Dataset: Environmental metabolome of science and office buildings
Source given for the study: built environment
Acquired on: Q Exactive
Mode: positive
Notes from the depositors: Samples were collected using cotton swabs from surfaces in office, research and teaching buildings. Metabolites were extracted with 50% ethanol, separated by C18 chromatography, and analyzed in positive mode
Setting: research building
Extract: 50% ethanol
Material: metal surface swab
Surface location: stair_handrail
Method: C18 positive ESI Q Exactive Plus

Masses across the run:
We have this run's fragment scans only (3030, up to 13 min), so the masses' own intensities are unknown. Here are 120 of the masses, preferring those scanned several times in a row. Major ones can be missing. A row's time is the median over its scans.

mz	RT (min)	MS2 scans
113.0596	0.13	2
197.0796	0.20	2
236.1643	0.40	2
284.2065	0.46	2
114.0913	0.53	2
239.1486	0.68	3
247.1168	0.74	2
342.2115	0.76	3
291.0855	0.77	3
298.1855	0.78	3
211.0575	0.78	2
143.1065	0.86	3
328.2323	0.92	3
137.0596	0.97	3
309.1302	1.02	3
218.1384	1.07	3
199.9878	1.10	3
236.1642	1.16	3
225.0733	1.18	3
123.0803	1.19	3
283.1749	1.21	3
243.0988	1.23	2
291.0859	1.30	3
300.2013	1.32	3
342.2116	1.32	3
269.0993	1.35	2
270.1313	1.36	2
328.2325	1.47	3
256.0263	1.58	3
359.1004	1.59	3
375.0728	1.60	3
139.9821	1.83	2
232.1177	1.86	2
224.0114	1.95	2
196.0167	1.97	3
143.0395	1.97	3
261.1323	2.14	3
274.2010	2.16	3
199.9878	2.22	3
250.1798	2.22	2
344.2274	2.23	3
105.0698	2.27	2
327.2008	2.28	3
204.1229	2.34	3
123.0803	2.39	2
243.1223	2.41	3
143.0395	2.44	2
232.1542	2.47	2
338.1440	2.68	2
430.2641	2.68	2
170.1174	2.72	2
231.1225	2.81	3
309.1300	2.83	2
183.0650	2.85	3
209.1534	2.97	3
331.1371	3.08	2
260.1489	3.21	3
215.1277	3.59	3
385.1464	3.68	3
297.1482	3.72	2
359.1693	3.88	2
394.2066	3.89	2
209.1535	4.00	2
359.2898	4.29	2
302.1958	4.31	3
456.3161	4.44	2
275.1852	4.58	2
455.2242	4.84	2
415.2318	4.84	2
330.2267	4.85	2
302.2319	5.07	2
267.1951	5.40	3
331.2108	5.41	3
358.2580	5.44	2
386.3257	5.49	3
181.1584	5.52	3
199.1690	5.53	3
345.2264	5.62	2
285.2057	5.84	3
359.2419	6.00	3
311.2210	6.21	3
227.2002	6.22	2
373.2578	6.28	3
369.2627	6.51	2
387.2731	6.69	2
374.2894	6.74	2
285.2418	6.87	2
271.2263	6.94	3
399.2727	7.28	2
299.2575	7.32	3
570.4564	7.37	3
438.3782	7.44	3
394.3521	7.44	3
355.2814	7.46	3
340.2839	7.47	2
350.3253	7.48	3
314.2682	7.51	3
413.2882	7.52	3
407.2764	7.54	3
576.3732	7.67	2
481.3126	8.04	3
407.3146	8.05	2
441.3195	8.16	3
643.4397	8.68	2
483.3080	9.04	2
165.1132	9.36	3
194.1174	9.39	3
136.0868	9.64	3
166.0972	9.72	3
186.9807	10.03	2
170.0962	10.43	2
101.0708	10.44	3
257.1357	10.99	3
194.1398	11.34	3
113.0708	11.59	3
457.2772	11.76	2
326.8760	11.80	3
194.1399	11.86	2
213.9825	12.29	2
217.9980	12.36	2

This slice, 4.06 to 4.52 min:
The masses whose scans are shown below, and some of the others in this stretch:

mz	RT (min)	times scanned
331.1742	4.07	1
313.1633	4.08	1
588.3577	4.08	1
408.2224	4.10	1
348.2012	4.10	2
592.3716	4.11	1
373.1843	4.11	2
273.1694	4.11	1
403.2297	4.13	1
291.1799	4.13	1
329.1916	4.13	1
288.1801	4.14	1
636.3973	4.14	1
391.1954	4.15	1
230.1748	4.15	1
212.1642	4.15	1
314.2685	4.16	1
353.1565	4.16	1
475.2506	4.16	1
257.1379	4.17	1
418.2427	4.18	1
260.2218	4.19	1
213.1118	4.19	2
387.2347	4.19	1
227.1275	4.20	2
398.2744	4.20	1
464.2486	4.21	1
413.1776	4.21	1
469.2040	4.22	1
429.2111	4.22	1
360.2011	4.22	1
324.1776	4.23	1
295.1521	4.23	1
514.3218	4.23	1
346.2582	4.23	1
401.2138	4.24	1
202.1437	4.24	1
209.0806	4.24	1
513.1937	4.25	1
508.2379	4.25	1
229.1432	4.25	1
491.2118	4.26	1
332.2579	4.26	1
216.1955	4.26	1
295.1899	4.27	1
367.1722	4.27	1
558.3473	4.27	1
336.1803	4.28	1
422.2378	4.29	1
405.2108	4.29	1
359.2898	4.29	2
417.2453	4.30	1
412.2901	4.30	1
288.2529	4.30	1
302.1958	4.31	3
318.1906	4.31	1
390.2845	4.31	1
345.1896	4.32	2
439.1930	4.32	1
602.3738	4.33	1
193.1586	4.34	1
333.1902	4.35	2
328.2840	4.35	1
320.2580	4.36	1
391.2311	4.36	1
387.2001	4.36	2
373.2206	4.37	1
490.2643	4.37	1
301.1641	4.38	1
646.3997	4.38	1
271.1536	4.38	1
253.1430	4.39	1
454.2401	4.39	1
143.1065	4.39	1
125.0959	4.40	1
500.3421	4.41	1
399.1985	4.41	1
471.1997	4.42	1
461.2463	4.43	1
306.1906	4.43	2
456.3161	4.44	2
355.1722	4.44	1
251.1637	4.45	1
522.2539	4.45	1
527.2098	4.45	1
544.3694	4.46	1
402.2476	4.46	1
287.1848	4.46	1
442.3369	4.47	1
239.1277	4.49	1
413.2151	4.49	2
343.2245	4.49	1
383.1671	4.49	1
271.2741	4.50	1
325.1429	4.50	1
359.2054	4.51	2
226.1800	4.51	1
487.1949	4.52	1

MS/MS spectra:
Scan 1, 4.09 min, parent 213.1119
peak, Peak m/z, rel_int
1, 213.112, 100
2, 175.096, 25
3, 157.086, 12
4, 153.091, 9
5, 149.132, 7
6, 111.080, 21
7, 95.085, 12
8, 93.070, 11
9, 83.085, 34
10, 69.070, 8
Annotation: The ion is C11H17O4+. (p = 0.99).
Annotated peaks: 69.070 C5H9+; 83.085 C6H11+; 93.070 C7H9+; 95.085 C7H11+; 111.080 C7H11O+; 153.091 C9H13O2+; 157.086 C8H13O3+; 175.096 C8H15O4+; 213.112 precursor

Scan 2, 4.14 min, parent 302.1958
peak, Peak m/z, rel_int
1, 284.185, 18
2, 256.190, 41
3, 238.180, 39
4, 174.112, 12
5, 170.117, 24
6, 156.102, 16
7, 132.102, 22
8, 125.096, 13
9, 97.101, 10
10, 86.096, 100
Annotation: Ion C15H28NO5+, likely [M+H]+ of C15H27NO5; structure open. (p = 0.97). Likely class: Carboxylic acids and derivatives.
Annotated peaks: 86.096 C5H12N+; 97.101 C7H13+; 125.096 C8H13O+; 132.102 C6H14NO2+; 156.102 C8H14NO2+; 170.117 C9H16NO2+; 174.112 C8H16NO3+; 238.180 C14H24NO2+; 256.190 C14H26NO3+; 284.185 C15H26NO4+
Candidates for C15H27NO5 [M+H]+, with the chance of each: 9-[[(1S)-1-carboxy-3-methylbutyl]amino]-9-oxononanoic acid, CC(C)CC(NC(=O)CCCCCCCC(=O)O)C(=O)O (in silico), p=12%; CCC(C)C(NC(=O)CCCCCCCC(=O)O)C(=O)O (in silico), p=3%; none of these, p=85%

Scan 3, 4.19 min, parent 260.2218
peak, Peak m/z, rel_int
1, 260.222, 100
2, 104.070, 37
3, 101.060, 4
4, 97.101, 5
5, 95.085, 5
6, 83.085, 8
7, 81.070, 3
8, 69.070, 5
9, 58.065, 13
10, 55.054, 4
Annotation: The ion is C14H30NO3+. (p = 0.99).
Annotated peaks: 55.054 C4H7+; 58.065 C3H8N+; 69.070 C5H9+; 81.070 C6H9+; 83.085 C6H11+; 95.085 C7H11+; 97.101 C7H13+; 101.060 C5H9O2+; 104.070 C4H10NO2+; 260.222 precursor

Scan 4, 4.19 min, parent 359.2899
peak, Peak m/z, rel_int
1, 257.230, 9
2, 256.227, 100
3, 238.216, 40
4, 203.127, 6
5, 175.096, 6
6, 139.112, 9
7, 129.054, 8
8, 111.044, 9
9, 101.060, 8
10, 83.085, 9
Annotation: Fragments with one fitting formula: 139.112 C9H15O+, 129.054 C6H9O3+, 111.044 C6H7O2+, 101.060 C5H9O2+, 83.085 C6H11+. Tentative formulas, best first: C19H39N2O4+, score 0.48. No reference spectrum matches.

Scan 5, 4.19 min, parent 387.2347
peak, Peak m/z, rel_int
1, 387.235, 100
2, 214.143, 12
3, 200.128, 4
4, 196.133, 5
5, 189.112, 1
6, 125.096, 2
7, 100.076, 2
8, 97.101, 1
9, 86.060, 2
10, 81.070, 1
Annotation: Fragments with one fitting formula: 125.096 C8H13O+, 100.076 C5H10NO+, 97.101 C7H13+, 86.060 C4H8NO+, 81.070 C6H9+. Formula: undetermined. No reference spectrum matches.

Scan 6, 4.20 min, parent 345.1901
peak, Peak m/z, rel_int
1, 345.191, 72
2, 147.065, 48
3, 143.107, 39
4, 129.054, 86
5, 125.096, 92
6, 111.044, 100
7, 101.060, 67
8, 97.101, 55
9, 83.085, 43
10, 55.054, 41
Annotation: Best ion formula, uncertain: C17H29O7+. (p = 0.84).
Annotated peaks: 55.054 C4H7+; 83.085 C6H11+; 97.101 C7H13+; 101.060 C5H9O2+; 111.044 C6H7O2+; 125.096 C8H13O+; 129.054 C6H9O3+; 143.107 C8H15O2+; 147.065 C6H11O4+; 345.191 precursor

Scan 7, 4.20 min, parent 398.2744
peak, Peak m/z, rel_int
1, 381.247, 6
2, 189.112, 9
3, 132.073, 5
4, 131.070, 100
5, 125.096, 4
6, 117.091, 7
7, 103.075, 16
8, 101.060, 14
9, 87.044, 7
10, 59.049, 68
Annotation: Ion C18H40NO8+, likely [M+NH4]+ of C18H36O8; structure open. (p = 0.96). Likely class: Organooxygen compounds.
Annotated peaks: 59.049 C3H7O+; 87.044 C4H7O2+; 101.060 C5H9O2+; 103.075 C5H11O2+; 117.091 C6H13O2+; 131.070 C6H11O3+; 189.112 C9H17O4+; 381.247 C18H37O8+
Candidates for C18H36O8 [M+NH4]+, with the chance of each: CC(O)COC(C)COC(C)COC(C)COC(C)COC(C)C(=O)O (in silico), p=20%; CC(O)COC(C)COC(C)COC(C)C(=O)OC(C)COC(C)CO, p=3%; none of these, p=77%

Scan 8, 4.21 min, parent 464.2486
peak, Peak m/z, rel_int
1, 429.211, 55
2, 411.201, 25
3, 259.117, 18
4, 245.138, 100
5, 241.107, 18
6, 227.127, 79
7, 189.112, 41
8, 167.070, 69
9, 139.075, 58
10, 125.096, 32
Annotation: Best ion formula, uncertain: C21H38NO10+.
Annotated peaks: 125.096 C8H13O+; 139.075 C8H11O2+; 167.070 C9H11O3+; 189.112 C9H17O4+; 227.127 C12H19O4+; 241.107 C12H17O5+; 245.138 C12H21O5+; 259.117 C12H19O6+; 411.201 C21H31O8+; 429.211 C21H33O9+

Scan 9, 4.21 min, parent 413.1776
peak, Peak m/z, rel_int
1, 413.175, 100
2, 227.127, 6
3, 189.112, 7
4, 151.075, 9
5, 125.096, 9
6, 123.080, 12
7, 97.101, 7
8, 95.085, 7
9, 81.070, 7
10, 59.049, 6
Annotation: Fragments with one fitting formula: 125.096 C8H13O+, 123.080 C8H11O+, 97.101 C7H13+, 95.085 C7H11+, 81.070 C6H9+, 59.049 C3H7O+. Formula: undetermined. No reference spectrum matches.

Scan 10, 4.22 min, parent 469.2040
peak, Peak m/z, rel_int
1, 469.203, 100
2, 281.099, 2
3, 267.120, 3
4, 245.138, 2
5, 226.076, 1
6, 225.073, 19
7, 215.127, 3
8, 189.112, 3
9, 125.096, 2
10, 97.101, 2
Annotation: Ion C21H34NaO10+, likely [M+Na]+ of C21H34O10; structure open. (p = 0.89).
Annotated peaks: 97.101 C7H13+; 125.096 C8H13O+; 189.112 C9H17O4+; 215.127 C11H19O4+; 225.073 C9H14NaO5+; 245.138 C12H21O5+; 267.120 C12H20NaO5+; 281.099 C12H18NaO6+; 469.203 precursor

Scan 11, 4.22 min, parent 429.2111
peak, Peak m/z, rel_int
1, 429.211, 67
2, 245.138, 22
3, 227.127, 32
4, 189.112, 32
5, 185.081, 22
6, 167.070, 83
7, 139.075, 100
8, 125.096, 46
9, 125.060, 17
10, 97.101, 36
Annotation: The ion is C21H33O9+. (p = 0.95).
Annotated peaks: 97.101 C7H13+; 125.060 C7H9O2+; 125.096 C8H13O+; 139.075 C8H11O2+; 167.070 C9H11O3+; 185.081 C9H13O4+; 189.112 C9H17O4+; 227.127 C12H19O4+; 245.138 C12H21O5+; 429.211 precursor

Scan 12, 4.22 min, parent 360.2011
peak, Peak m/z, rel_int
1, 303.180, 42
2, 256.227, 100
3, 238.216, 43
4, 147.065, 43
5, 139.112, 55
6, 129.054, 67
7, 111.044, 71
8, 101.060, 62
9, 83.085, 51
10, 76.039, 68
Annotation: Ion C17H30NO7+, likely [M+H]+ of C17H29NO7; structure open. (p = 0.99).
Annotated peaks: 76.039 C2H6NO2+; 83.085 C6H11+; 101.060 C5H9O2+; 111.044 C6H7O2+; 129.054 C6H9O3+; 139.112 C9H15O+; 147.065 C6H11O4+; 238.216 C15H28NO+; 303.180 C15H27O6+

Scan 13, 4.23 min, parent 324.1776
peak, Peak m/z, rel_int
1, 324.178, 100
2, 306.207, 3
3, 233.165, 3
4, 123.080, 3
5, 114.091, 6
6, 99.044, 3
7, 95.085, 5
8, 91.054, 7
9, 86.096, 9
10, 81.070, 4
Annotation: Elutes with scan 2, and together they fit one molecule, C15H27NO5, as [M+H]+ there and [M+Na]+ here. So this ion is probably C15H27NNaO5+.
Annotated peaks: 81.070 C6H9+; 86.096 C5H12N+; 91.054 C7H7+; 95.085 C7H11+; 99.044 C5H7O2+; 114.091 C6H12NO+; 123.080 C8H11O+; 324.178 precursor

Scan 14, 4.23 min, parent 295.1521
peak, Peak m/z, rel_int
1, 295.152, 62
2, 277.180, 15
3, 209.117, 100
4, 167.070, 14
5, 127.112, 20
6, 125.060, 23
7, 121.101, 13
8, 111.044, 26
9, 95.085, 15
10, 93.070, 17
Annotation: Best ion formula, uncertain: C14H24NaO5+. This ion alone may not settle the call. (p = 0.78).
Annotated peaks: 93.070 C7H9+; 95.085 C7H11+; 111.044 C6H7O2+; 121.101 C9H13+; 125.060 C7H9O2+; 127.112 C8H15O+; 167.070 C9H11O3+; 209.117 C12H17O3+; 295.152 precursor

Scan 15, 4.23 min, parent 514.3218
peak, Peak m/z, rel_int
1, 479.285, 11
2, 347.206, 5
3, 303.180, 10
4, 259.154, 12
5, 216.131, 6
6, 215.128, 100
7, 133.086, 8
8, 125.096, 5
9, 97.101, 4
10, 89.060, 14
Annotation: Ion C23H48NO11+, likely [M+NH4]+ of C23H44O11; structure open. (p = 0.87).
Annotated peaks: 89.060 C4H9O2+; 125.096 C8H13O+; 133.086 C6H13O3+; 215.128 C11H19O4+; 259.154 C13H23O5+; 479.285 C23H43O10+
Candidates for C23H44O11 [M+NH4]+, with the chance of each: O=C(O)CCCCCCCC(=O)OCCOCCOCCOCCOCCOCCOCCO (in silico), p=15%; O=C(CCCCCCCC(=O)OCCOCCOCCOCCO)OCCOCCOCCO (in silico), p=7%; none of these, p=78%

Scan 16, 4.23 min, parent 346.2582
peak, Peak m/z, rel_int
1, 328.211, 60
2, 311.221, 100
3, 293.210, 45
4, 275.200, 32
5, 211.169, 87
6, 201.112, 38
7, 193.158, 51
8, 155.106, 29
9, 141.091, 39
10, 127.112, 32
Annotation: The ion is C18H36NO5+. (p = 0.96).
Annotated peaks: 127.112 C8H15O+; 141.091 C8H13O2+; 155.106 C9H15O2+; 201.112 C10H17O4+; 211.169 C13H23O2+; 275.200 C18H27O2+; 293.210 C18H29O3+; 311.221 C18H31O4+

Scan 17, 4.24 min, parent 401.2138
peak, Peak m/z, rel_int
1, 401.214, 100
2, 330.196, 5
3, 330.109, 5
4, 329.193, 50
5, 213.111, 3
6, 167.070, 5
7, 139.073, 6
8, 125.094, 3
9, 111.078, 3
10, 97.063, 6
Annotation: Tentative formulas, best first: C18H34NaO8+, score 0.18. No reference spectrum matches.

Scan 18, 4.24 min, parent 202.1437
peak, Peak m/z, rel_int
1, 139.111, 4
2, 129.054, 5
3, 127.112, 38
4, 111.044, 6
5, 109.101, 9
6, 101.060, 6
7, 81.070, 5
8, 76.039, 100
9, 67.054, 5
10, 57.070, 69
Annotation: Ion C10H20NO3+, likely [M+H]+ of C10H19NO3; structure open. (p = 0.99).
Annotated peaks: 57.070 C4H9+; 67.054 C5H7+; 76.039 C2H6NO2+; 81.070 C6H9+; 101.060 C5H9O2+; 109.101 C8H13+; 111.044 C6H7O2+; 127.112 C8H15O+; 129.054 C6H9O3+
Candidates for C10H19NO3 [M+H]+, with the chance of each: Capryloylglycine, CCCCCCCC(=O)NCC(=O)O, p=49%; none of these, p=51%

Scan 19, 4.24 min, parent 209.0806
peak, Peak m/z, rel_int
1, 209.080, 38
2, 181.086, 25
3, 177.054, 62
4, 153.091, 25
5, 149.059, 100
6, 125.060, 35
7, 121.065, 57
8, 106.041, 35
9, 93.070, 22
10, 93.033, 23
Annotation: The ion is C11H13O4+. (p = 1.00).
Annotated peaks: 93.033 C6H5O+; 93.070 C7H9+; 106.041 C7H6O+•; 121.065 C8H9O+; 125.060 C7H9O2+; 149.059 C9H9O2+; 153.091 C9H13O2+; 177.054 C10H9O3+; 181.086 C10H13O3+; 209.080 precursor

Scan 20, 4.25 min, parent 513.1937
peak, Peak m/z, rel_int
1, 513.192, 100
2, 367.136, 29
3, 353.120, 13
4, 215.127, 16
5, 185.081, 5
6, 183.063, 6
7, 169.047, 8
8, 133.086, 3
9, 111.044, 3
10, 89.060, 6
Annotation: Ion C22H34NaO12+, likely [M+Na]+ of C22H34O12; structure open. (p = 0.76).
Annotated peaks: 89.060 C4H9O2+; 111.044 C6H7O2+; 133.086 C6H13O3+; 169.047 C6H10NaO4+; 183.063 C7H12NaO4+; 185.081 C9H13O4+; 215.127 C11H19O4+; 353.120 C15H22NaO8+; 367.136 C16H24NaO8+; 513.192 precursor

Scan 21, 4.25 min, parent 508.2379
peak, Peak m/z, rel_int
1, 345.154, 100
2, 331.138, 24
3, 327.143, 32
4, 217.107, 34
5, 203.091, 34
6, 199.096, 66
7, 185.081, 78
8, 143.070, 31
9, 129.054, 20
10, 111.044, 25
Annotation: Elutes with scan 20, and together they fit one molecule, C22H34O12, as [M+Na]+ there and [M+NH4]+ here. That would make the ion C22H38NO12+.
Annotated peaks: 111.044 C6H7O2+; 129.054 C6H9O3+; 143.070 C7H11O3+; 185.081 C9H13O4+; 199.096 C10H15O4+; 203.091 C9H15O5+; 217.107 C10H17O5+; 327.143 C16H23O7+; 331.138 C15H23O8+; 345.154 C16H25O8+

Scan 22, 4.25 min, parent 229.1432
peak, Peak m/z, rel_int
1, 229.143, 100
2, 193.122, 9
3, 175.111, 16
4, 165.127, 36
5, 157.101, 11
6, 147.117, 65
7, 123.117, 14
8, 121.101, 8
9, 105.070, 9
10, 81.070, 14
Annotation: FA 12:2;O2, C12H20O4, [M+H]+ (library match).
Annotated peaks: 81.070 C6H9+; 105.070 C8H9+; 121.101 C9H13+; 123.117 C9H15+; 147.117 C11H15+; 157.101 C12H13+; 165.127 C11H17O+; 175.111 C12H15O+; 193.122 C12H17O2+; 229.143 precursor

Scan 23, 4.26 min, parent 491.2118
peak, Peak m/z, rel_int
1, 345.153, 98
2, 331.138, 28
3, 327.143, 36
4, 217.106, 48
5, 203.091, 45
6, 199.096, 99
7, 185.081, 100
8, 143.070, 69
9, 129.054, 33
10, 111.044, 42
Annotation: Appears at about the same time as scan 20, and together they fit one molecule, C22H34O12, as [M+Na]+ there and [M+H]+ here. Without that clue: Likely magnesium adduct ion: MgC16H39N2O11S+. (p = 0.51)

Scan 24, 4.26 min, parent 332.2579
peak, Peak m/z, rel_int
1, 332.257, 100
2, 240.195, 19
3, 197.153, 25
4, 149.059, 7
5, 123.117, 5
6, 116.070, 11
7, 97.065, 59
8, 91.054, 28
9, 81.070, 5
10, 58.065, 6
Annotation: The ion is C21H34NO2+. (p = 0.96).
Annotated peaks: 58.065 C3H8N+; 81.070 C6H9+; 91.054 C7H7+; 97.065 C6H9O+; 116.070 C5H10NO2+; 123.117 C9H15+; 149.059 C9H9O2+; 197.153 C12H21O2+; 240.195 C14H26NO2+; 332.257 precursor

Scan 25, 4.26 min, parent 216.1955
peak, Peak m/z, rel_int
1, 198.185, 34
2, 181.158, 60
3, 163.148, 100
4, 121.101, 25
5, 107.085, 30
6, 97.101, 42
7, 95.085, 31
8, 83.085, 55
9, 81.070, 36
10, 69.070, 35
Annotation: The ion is C12H26NO2+. (p = 1.00). Likely class: Fatty Acyls.
Annotated peaks: 69.070 C5H9+; 81.070 C6H9+; 83.085 C6H11+; 95.085 C7H11+; 97.101 C7H13+; 107.085 C8H11+; 121.101 C9H13+; 163.148 C12H19+; 181.158 C12H21O+; 198.185 C12H24NO+

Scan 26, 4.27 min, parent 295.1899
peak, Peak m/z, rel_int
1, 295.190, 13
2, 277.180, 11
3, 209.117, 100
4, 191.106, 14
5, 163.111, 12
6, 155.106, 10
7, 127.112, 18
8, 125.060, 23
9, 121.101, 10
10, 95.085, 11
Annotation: Ion C17H27O4+, likely [M+H]+ of C17H26O4; structure open. (p = 0.88).
Annotated peaks: 95.085 C7H11+; 121.101 C9H13+; 125.060 C7H9O2+; 127.112 C8H15O+; 155.106 C9H15O2+; 163.111 C11H15O+; 191.106 C12H15O2+; 209.117 C12H17O3+; 277.180 C17H25O3+; 295.190 precursor

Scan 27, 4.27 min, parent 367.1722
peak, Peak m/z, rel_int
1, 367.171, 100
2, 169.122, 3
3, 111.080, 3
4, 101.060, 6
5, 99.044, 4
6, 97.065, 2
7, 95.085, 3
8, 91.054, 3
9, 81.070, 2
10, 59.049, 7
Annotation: Best ion formula, uncertain: C17H28NaO7+. This ion alone may not settle the call. (p = 0.62).
Annotated peaks: 59.049 C3H7O+; 81.070 C6H9+; 91.054 C7H7+; 95.085 C7H11+; 97.065 C6H9O+; 99.044 C5H7O2+; 101.060 C5H9O2+; 111.080 C7H11O+; 169.122 C10H17O2+; 367.171 precursor

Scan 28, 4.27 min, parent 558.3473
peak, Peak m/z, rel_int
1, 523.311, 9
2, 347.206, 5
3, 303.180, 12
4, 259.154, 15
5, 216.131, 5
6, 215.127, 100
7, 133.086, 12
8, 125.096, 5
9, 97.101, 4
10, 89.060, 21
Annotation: Ion C25H52NO12+, likely [M+NH4]+ of C25H48O12; structure open. (p = 1.00).
Annotated peaks: 89.060 C4H9O2+; 125.096 C8H13O+; 133.086 C6H13O3+; 215.127 C11H19O4+; 259.154 C13H23O5+; 303.180 C15H27O6+; 523.311 C25H47O11+
Candidates for C25H48O12 [M+NH4]+, with the chance of each: O=C(O)CCCCCCCC(=O)OCCOCCOCCOCCOCCOCCOCCOCCO (in silico), p=13%; O=C(CCCCCCCC(=O)OCCOCCOCCOCCO)OCCOCCOCCOCCO (in silico), p=9%; none of these, p=78%

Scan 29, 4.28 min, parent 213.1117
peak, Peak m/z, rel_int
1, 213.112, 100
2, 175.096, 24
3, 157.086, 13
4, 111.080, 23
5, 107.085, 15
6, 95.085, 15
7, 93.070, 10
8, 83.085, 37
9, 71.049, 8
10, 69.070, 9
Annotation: The ion is C11H17O4+. (p = 0.99).
Annotated peaks: 69.070 C5H9+; 71.049 C4H7O+; 83.085 C6H11+; 93.070 C7H9+; 95.085 C7H11+; 107.085 C8H11+; 111.080 C7H11O+; 157.086 C8H13O3+; 175.096 C8H15O4+; 213.112 precursor

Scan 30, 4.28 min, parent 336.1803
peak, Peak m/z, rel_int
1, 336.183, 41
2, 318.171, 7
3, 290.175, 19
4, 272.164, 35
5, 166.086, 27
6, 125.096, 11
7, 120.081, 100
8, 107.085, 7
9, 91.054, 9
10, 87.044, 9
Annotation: Ion C18H26NO5+, likely [M+H]+ of C18H25NO5; structure open. (p = 0.96).
Annotated peaks: 87.044 C4H7O2+; 91.054 C7H7+; 107.085 C8H11+; 120.081 C8H10N+; 125.096 C8H13O+; 166.086 C9H12NO2+; 272.164 C17H22NO2+; 290.175 C17H24NO3+; 318.171 C18H24NO4+; 336.183 precursor
Candidates for C18H25NO5 [M+H]+, with the chance of each: 9-[[(1S)-1-carboxy-2-phenylethyl]amino]-9-oxononanoic acid, O=C(O)CCCCCCCC(=O)NC(Cc1ccccc1)C(=O)O (in silico), p=19%; none of these, p=81%

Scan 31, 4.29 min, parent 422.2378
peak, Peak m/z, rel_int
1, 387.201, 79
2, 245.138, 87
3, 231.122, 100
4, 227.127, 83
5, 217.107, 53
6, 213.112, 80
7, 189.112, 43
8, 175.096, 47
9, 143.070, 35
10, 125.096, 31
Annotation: Best ion formula, uncertain: C19H36NO9+.
Annotated peaks: 125.096 C8H13O+; 143.070 C7H11O3+; 175.096 C8H15O4+; 189.112 C9H17O4+; 213.112 C11H17O4+; 217.107 C10H17O5+; 227.127 C12H19O4+; 231.122 C11H19O5+; 245.138 C12H21O5+; 387.201 C19H31O8+

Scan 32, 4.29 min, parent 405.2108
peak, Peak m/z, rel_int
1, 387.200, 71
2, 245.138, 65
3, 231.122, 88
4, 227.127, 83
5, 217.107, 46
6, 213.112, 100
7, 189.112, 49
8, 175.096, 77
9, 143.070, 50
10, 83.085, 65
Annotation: Best ion formula, uncertain: C19H33O9+.
Annotated peaks: 83.085 C6H11+; 143.070 C7H11O3+; 175.096 C8H15O4+; 189.112 C9H17O4+; 213.112 C11H17O4+; 217.107 C10H17O5+; 227.127 C12H19O4+; 231.122 C11H19O5+; 245.138 C12H21O5+; 387.200 C19H31O8+

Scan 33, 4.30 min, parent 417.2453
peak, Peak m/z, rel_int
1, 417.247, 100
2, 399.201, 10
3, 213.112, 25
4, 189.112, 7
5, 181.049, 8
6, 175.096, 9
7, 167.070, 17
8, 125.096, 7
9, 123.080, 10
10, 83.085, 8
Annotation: Best ion formula, uncertain: C17H33N6O6+. The call may need more than this one scan. (p = 0.55).
Annotated peaks: 83.085 C6H11+; 123.080 C8H11O+; 125.096 C8H13O+; 167.070 C9H11O3+; 175.096 C8H15O4+; 181.049 C9H9O4+; 189.112 C9H17O4+; 213.112 C11H17O4+; 417.247 precursor

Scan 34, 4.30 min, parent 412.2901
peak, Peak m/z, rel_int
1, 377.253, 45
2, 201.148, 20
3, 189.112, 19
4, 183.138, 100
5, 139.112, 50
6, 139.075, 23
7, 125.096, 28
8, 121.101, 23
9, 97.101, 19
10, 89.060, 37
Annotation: Ion C19H42NO8+, likely [M+NH4]+ of C19H38O8; structure open. (p = 0.75).
Annotated peaks: 89.060 C4H9O2+; 97.101 C7H13+; 121.101 C9H13+; 125.096 C8H13O+; 139.075 C8H11O2+; 139.112 C9H15O+; 183.138 C11H19O2+; 189.112 C9H17O4+; 201.148 C11H21O3+; 377.253 C19H37O7+

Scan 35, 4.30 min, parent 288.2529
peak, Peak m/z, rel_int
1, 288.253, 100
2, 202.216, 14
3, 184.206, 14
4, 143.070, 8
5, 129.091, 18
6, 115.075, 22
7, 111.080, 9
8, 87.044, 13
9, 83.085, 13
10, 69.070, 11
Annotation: Best ion formula, uncertain: C16H34NO3+. (p = 0.85).
Annotated peaks: 69.070 C5H9+; 83.085 C6H11+; 87.044 C4H7O2+; 111.080 C7H11O+; 115.075 C6H11O2+; 129.091 C7H13O2+; 143.070 C7H11O3+; 184.206 C12H26N+; 202.216 C12H28NO+; 288.253 precursor

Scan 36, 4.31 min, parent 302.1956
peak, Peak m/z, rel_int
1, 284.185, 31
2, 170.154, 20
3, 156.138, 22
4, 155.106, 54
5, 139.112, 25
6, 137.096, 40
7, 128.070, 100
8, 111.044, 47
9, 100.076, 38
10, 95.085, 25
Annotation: The ion is C15H28NO5+. (p = 1.00).
Annotated peaks: 95.085 C7H11+; 100.076 C5H10NO+; 111.044 C6H7O2+; 128.070 C6H10NO2+; 137.096 C9H13O+; 139.112 C9H15O+; 155.106 C9H15O2+; 156.138 C9H18NO+; 170.154 C10H20NO+; 284.185 C15H26NO4+

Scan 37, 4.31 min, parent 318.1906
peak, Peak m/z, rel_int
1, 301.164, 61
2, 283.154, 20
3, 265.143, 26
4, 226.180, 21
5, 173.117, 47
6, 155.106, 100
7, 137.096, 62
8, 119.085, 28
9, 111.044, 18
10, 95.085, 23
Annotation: The ion is C15H28NO6+. (p = 1.00).
Annotated peaks: 95.085 C7H11+; 111.044 C6H7O2+; 119.085 C9H11+; 137.096 C9H13O+; 155.106 C9H15O2+; 173.117 C9H17O3+; 226.180 C13H24NO2+; 265.143 C15H21O4+; 283.154 C15H23O5+; 301.164 C15H25O6+

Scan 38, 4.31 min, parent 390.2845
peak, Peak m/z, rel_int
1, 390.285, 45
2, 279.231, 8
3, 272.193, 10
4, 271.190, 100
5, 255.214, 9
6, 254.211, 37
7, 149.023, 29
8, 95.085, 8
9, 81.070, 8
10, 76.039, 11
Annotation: Best ion formula, uncertain: C20H40NO6+. A better scan would help confirm this. (p = 0.73).
Annotated peaks: 76.039 C2H6NO2+; 81.070 C6H9+; 95.085 C7H11+; 149.023 C8H5O3+; 254.211 C15H28NO2+; 271.190 C15H27O4+; 279.231 C18H31O2+; 390.285 precursor

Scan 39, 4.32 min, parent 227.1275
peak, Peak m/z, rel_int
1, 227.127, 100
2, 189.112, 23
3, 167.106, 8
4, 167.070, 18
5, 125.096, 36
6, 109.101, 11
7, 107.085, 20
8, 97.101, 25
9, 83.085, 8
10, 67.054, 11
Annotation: The ion is C12H19O4+. (p = 1.00).
Annotated peaks: 67.054 C5H7+; 83.085 C6H11+; 97.101 C7H13+; 107.085 C8H11+; 109.101 C8H13+; 125.096 C8H13O+; 167.070 C9H11O3+; 167.106 C10H15O2+; 189.112 C9H17O4+; 227.127 precursor

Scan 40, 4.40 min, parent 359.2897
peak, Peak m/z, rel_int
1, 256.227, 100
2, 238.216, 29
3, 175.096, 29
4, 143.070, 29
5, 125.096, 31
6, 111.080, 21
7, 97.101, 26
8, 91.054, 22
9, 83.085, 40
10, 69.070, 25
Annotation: Tentative formulas, best first: C19H39N2O4+, score 0.62. If right, neutral C19H38N2O4, [M+H]+. Under C19H39N2O4+: assigned ions: 256.227 C15H30NO2+, 238.216 C15H28NO+, 175.096 C8H15O4+, 143.070 C7H11O3+, 125.096 C8H13O+, 111.080 C7H11O+, 97.101 C7H13+, 91.054 C7H7+, 83.085 C6H11+, 69.070 C5H9+. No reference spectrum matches.

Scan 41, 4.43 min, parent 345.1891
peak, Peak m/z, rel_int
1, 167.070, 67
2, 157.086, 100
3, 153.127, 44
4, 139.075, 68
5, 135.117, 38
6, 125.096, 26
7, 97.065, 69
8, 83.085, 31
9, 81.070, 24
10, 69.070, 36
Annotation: Best ion formula, uncertain: C17H29O7+. (p = 0.72).
Annotated peaks: 69.070 C5H9+; 81.070 C6H9+; 83.085 C6H11+; 97.065 C6H9O+; 125.096 C8H13O+; 135.117 C10H15+; 139.075 C8H11O2+; 153.127 C10H17O+; 157.086 C8H13O3+; 167.070 C9H11O3+

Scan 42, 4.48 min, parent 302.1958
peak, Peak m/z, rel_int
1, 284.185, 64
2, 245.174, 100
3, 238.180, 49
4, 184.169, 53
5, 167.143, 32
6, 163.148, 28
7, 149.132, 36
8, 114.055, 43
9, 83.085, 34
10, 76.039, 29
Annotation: Ion C15H28NO5+, likely [M+H]+ of C15H27NO5; structure open. (p = 1.00).
Annotated peaks: 76.039 C2H6NO2+; 83.085 C6H11+; 114.055 C5H8NO2+; 149.132 C11H17+; 163.148 C12H19+; 167.143 C11H19O+; 184.169 C11H22NO+; 238.180 C14H24NO2+; 245.174 C13H25O4+; 284.185 C15H26NO4+
Candidates for C15H27NO5 [M+H]+, with the chance of each: O=C(O)CCCCCCCCCCCC(=O)NCC(=O)O (in silico), p=18%; none of these, p=82%

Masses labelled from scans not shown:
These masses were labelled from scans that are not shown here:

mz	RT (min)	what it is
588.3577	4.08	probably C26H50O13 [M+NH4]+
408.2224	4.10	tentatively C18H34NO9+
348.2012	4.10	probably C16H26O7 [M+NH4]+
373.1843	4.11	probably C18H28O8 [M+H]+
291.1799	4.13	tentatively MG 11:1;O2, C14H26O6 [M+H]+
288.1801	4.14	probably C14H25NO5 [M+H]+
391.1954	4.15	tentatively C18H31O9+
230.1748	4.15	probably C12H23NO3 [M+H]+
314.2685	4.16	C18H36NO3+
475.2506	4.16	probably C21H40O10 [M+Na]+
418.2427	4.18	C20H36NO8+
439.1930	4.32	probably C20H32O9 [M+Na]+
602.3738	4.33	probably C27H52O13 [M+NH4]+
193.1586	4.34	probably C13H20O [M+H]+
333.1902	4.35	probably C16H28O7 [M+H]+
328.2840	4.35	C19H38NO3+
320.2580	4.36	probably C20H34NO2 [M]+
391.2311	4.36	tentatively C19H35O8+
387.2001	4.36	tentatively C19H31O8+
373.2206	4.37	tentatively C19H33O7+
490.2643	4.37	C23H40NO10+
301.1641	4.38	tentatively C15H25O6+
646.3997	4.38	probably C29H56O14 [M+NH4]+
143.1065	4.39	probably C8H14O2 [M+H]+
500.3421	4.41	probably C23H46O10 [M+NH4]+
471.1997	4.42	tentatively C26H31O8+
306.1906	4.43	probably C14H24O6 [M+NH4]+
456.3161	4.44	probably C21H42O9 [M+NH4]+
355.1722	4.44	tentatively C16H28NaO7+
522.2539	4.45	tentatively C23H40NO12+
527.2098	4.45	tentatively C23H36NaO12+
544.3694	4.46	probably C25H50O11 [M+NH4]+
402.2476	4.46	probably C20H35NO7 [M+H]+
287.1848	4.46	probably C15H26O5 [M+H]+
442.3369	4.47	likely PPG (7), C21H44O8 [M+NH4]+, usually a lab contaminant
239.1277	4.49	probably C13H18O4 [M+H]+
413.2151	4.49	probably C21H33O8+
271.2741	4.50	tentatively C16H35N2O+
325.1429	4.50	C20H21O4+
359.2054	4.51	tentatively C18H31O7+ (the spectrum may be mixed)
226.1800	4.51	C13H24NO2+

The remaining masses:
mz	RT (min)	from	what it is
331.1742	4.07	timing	probably [M+H]+ of the molecule that gives 348.2012 (C16H26O7)
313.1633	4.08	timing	probably [M+H-H2O]+ of the molecule that gives 348.2012 (C16H26O7)
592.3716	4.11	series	probably an ethoxylated polymer, in a series with steps of C2H4O
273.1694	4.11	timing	probably [M+H-H2O]+ of the molecule that gives 291.1799 (tentatively MG 11:1;O2)
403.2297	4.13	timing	probably [M+Na]+ of the molecule that gives 398.2744 (C18H36O8)
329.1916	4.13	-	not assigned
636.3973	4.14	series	probably an ethoxylated polymer, in a series with steps of C2H4O
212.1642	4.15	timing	probably [M+H-H2O]+ of the molecule that gives 230.1748 (C12H23NO3)
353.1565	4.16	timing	probably [M+Na]+ of the molecule that gives 348.2012 (C16H26O7)
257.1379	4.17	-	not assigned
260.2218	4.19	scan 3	C14H30NO3+
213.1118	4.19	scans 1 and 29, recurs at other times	C11H17O4+ (perhaps background, or a peak's tail)
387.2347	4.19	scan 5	not assigned
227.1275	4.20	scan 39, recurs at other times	C12H19O4+ (perhaps background, or a peak's tail)
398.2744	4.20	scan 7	probably C18H36O8 [M+NH4]+
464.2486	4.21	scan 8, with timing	probably [M+NH4]+ of the molecule that gives 469.2040 (C21H34O10)
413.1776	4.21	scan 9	not assigned
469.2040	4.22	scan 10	probably C21H34O10 [M+Na]+
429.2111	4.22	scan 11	C21H33O9+
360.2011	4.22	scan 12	probably C17H29NO7 [M+H]+
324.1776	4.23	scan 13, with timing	probably [M+Na]+ of the molecule that gives 302.1958 (C15H27NO5)
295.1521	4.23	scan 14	tentatively C14H24NaO5+
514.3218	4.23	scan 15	probably C23H44O11 [M+NH4]+
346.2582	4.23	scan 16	C18H36NO5+
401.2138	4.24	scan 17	not assigned
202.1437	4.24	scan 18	probably C10H19NO3 [M+H]+
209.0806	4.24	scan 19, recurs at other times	C11H13O4+ (perhaps background, or a peak's tail)
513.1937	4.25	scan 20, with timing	probably [M+Na]+ of the molecule that gives 508.2379 (C22H34O12)
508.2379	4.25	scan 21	probably C22H34O12 [M+NH4]+
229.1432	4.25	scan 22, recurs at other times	putatively FA 12:2;O2, C12H20O4 [M+H]+ (perhaps background, or a peak's tail)
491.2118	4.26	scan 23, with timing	probably [M+H]+ of the molecule that gives 508.2379 (C22H34O12)
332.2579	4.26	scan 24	C21H34NO2+
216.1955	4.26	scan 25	C12H26NO2+
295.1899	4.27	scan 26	probably C17H26O4 [M+H]+
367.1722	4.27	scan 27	tentatively C17H28NaO7+
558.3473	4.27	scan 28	probably C25H48O12 [M+NH4]+
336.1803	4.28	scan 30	probably C18H25NO5 [M+H]+
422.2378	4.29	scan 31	tentatively C19H36NO9+
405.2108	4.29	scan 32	tentatively C19H33O9+
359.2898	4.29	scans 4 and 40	not assigned
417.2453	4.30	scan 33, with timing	tentatively C17H33N6O6+, though it may just be [M+Na]+ of the molecule that gives 412.2901 (C19H38O8)
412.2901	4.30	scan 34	probably C19H38O8 [M+NH4]+
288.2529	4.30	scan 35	tentatively C16H34NO3+
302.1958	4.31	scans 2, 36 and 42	probably C15H27NO5 [M+H]+
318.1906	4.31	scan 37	C15H28NO6+
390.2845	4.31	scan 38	tentatively C20H40NO6+
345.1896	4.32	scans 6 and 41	tentatively C17H29O7+
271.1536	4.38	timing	probably [M+H-H2O]+ of the molecule that gives 306.1906 (C14H24O6)
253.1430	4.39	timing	probably [M+H-2H2O]+ of the molecule that gives 306.1906 (C14H24O6)
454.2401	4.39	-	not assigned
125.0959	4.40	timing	probably [M+H-H2O]+ of the molecule that gives 143.1065 (C8H14O2)
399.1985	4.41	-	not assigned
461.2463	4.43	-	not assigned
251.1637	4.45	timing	probably [M+H-2H2O]+ of the molecule that gives 287.1848 (C15H26O5)
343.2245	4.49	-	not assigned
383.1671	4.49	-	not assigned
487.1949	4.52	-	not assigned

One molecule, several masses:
- At 4.10 min, 4 masses probably come from one molecule, C16H26O7: 348.2012 [M+NH4]+, 331.1742 [M+H]+, 353.1565 [M+Na]+ and 313.1633 [M+H-H2O]+.
- At 4.13 min, 2 masses probably come from one molecule, tentatively MG 11:1;O2 (C14H26O6): 291.1799 [M+H]+ and 273.1694 [M+H-H2O]+.
- At 4.15 min, 2 masses probably come from one molecule, C12H23NO3: 230.1748 [M+H]+ and 212.1642 [M+H-H2O]+.
- At 4.20 min, 2 masses probably come from one molecule, C18H36O8: 398.2744 [M+NH4]+ and 403.2297 [M+Na]+.
- At 4.22 min, 2 masses probably come from one molecule, C21H34O10: 469.2040 [M+Na]+ and 464.2486 [M+NH4]+.
- At 4.25 min, 3 masses probably come from one molecule, C22H34O12: 508.2379 [M+NH4]+, 491.2118 [M+H]+ and 513.1937 [M+Na]+.
- At 4.31 min, 2 masses probably come from one molecule, C15H27NO5: 302.1958 [M+H]+ and 324.1776 [M+Na]+.
- At 4.39 min, 2 masses probably come from one molecule, C8H14O2: 143.1065 [M+H]+ and 125.0959 [M+H-H2O]+.
- At 4.43 min, 3 masses probably come from one molecule, C14H24O6: 306.1906 [M+NH4]+, 271.1536 [M+H-H2O]+ and 253.1430 [M+H-2H2O]+.
- At 4.46 min, 2 masses probably come from one molecule, C15H26O5: 287.1848 [M+H]+ and 251.1637 [M+H-2H2O]+.